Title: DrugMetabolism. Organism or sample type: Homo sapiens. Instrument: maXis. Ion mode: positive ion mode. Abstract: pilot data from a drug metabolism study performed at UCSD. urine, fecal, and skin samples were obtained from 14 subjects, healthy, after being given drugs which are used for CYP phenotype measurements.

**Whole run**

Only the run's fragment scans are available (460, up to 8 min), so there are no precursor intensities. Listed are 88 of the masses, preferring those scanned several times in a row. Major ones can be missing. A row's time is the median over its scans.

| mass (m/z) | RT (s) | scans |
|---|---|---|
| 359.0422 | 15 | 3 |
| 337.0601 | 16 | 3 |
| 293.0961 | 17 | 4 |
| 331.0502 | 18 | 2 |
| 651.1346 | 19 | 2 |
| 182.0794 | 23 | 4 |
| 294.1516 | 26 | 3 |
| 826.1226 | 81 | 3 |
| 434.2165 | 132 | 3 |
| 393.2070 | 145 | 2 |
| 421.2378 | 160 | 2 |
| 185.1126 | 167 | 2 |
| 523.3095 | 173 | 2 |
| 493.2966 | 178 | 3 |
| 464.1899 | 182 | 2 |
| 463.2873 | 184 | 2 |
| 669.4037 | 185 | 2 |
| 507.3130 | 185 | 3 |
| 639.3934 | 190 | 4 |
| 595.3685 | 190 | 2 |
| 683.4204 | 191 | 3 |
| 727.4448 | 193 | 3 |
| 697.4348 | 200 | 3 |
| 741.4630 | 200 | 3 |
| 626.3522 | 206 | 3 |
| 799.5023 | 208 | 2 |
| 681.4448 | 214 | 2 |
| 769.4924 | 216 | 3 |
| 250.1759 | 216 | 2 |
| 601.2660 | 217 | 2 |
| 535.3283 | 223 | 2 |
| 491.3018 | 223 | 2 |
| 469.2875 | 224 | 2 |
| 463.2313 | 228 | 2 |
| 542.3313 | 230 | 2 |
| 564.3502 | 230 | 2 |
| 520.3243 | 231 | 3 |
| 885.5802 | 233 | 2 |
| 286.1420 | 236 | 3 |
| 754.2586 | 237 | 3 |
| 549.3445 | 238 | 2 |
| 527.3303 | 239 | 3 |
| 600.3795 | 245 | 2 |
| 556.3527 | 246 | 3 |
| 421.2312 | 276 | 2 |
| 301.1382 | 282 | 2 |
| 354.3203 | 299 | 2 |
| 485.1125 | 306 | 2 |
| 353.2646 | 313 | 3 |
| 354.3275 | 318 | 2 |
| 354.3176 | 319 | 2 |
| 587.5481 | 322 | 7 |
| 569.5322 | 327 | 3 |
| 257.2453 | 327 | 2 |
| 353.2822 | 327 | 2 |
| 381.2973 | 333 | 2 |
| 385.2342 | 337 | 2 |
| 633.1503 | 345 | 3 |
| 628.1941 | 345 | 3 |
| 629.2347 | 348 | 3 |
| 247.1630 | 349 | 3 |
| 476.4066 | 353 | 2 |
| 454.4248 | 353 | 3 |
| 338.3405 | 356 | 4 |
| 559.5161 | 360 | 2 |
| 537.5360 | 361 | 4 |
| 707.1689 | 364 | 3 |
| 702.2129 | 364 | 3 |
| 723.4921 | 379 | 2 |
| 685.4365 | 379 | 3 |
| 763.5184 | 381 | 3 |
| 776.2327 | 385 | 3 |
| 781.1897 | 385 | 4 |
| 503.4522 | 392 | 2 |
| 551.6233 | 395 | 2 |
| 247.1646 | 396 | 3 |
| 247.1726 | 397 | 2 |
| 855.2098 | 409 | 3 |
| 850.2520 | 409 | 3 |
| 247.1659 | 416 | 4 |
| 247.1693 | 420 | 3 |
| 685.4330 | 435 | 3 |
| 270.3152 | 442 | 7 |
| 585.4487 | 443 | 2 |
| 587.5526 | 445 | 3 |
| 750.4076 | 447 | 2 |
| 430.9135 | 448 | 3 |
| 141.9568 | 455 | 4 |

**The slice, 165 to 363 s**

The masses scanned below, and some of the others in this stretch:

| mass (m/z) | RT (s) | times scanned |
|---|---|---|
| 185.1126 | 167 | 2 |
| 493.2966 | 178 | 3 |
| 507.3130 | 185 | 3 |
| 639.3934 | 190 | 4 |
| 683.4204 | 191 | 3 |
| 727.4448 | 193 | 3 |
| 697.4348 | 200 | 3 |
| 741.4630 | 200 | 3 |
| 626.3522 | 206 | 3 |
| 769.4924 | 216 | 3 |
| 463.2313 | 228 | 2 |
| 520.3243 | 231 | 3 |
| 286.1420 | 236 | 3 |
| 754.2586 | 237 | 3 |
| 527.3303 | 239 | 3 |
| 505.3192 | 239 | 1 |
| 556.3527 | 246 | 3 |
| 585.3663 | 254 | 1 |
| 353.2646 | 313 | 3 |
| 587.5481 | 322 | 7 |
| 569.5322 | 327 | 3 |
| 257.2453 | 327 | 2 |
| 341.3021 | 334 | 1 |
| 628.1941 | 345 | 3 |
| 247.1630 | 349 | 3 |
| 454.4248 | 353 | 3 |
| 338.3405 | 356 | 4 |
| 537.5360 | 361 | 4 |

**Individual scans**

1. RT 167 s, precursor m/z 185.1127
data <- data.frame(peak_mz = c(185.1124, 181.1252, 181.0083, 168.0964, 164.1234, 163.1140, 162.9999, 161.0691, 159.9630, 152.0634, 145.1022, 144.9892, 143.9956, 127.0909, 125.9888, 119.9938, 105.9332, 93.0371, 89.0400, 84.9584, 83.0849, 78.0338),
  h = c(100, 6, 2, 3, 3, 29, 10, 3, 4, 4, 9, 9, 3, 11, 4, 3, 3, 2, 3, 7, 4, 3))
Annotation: No confident match or formula.

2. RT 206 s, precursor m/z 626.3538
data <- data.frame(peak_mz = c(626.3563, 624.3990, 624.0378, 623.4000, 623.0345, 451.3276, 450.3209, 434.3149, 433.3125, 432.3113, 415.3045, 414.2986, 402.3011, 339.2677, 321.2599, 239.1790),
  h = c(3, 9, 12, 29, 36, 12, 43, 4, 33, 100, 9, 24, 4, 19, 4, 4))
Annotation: Likely formula C32H51NO11 ([M+H]+, ion C32H52NO11+). Class: Steroids and steroid derivatives.
Candidates for C32H51NO11 [M+H]+, with the chance of each: Glycochenodeoxycholic acid 3-glucuronide, CC(CCC(=O)NCC(=O)O)C1CCC2C3C(O)CC4CC(OC5OC(C(=O)O)C(O)C(O)C5O)CCC4(C)C3CCC12C, p=0.24; CC(CCC(=O)NCC(=O)O)C1CCC2C3CCC4CC(OC5OC(C(=O)O)C(O)C(O)C5O)CCC4(C)C3CC(O)C12C (in silico), p=0.05; not listed, p=0.71

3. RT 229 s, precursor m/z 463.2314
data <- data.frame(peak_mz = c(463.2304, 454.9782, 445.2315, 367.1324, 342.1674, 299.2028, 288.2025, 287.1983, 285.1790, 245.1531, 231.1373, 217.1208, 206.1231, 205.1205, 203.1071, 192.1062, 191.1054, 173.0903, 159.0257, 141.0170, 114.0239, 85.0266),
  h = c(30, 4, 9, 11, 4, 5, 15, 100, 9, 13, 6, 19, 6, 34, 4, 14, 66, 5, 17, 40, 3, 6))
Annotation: The ion is C25H35O8+.

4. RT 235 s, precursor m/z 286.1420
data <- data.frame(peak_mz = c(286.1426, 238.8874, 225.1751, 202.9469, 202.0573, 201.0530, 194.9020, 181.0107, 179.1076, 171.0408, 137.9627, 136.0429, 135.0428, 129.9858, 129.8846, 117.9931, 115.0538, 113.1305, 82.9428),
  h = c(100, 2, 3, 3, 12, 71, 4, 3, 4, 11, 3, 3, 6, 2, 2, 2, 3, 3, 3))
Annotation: The ion is C17H20NO3+. Class: Benzodioxoles.

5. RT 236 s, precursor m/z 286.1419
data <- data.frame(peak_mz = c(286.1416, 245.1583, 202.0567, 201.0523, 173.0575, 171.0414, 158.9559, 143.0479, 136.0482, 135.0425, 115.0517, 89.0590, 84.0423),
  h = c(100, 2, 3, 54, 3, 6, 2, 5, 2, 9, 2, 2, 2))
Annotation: Putatively Piperine (C17H19NO3, [M+H]+): O=C(C=CC=Cc1ccc2c(c1)OCO2)N1CCCCC1 A positional isomer or stereoisomer could give the same spectrum. (Alkaloids and derivatives)

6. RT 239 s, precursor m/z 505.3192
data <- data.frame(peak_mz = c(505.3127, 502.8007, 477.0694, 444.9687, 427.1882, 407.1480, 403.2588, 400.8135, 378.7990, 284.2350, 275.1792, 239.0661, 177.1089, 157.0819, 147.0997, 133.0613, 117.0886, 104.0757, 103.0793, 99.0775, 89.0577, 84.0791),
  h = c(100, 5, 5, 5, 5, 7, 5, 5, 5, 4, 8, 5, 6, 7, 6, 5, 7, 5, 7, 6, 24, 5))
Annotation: By mass alone: 89.0577 C4H9O2+, 84.0791 C5H10N+.

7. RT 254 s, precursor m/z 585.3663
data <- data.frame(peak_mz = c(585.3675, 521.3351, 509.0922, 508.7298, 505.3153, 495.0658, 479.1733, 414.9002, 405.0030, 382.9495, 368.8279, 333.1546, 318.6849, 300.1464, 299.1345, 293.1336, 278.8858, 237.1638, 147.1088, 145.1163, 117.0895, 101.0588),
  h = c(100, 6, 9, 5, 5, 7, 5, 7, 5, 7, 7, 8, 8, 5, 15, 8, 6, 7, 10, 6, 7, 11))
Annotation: Best ion formula, uncertain: C30H54N2O7P+. This ion alone may not settle the call.

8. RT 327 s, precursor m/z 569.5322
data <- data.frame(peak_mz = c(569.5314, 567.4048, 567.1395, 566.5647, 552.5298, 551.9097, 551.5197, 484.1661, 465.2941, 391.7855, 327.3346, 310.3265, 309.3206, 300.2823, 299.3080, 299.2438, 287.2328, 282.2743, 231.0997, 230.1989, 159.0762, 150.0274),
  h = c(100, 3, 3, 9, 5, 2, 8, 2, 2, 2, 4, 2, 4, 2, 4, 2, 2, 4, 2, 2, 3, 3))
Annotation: Precursor loses H2O to 551.5197.

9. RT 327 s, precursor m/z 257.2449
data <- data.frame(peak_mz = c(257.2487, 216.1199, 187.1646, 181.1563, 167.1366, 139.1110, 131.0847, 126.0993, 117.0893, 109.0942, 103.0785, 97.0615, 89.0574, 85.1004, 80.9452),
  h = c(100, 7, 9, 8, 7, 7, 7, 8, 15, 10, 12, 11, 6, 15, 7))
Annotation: The ion is C16H33O2+. This scan alone may not settle the call.

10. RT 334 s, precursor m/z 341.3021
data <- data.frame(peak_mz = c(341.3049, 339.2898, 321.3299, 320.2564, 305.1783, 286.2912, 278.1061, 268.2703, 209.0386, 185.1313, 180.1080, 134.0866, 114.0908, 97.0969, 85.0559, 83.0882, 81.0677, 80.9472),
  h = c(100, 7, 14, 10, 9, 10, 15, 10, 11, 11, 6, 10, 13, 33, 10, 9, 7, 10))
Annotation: The ion is C21H41O3+. This scan alone may not settle the call.

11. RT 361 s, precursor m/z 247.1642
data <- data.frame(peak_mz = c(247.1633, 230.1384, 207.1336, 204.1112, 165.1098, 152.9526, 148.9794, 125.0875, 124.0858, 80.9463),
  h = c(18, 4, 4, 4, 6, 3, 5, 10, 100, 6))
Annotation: The ion is C12H19N6+.

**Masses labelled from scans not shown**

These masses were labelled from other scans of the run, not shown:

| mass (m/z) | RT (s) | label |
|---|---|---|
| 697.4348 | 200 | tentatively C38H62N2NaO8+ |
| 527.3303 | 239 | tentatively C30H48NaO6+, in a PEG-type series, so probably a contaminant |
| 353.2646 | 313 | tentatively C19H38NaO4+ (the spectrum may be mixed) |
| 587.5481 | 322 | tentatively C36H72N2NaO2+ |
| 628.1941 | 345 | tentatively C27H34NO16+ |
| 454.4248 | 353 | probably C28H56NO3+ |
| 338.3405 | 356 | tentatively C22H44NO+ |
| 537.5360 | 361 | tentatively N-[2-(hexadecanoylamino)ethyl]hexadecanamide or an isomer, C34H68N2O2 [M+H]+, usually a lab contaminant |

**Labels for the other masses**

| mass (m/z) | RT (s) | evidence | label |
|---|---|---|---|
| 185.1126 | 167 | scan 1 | unlabelled |
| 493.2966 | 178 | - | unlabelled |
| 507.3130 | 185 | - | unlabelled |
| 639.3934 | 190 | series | probably an ethoxylated polymer, in a series 44.026 Da apart in neutral mass |
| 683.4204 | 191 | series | probably an ethoxylated polymer, in a series 44.026 Da apart in neutral mass |
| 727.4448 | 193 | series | probably an ethoxylated polymer, in a series 44.026 Da apart in neutral mass |
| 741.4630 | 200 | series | probably an ethoxylated polymer, in a series 44.026 Da apart in neutral mass |
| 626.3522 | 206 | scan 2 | probably C32H51NO11 [M+H]+ |
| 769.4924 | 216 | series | probably an ethoxylated polymer, in a series 44.026 Da apart in neutral mass |
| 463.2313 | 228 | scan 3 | C25H35O8+ |
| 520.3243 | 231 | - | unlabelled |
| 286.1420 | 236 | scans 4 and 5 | putatively Piperine, C17H19NO3 [M+H]+ |
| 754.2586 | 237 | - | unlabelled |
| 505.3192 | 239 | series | probably an ethoxylated polymer, in a series 44.026 Da apart in neutral mass |
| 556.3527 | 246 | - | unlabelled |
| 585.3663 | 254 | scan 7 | tentatively C30H54N2O7P+ |
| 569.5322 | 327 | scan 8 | unlabelled |
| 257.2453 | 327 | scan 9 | probably C16H33O2+ |
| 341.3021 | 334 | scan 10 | probably C21H41O3+ |
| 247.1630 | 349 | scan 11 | C12H19N6+ |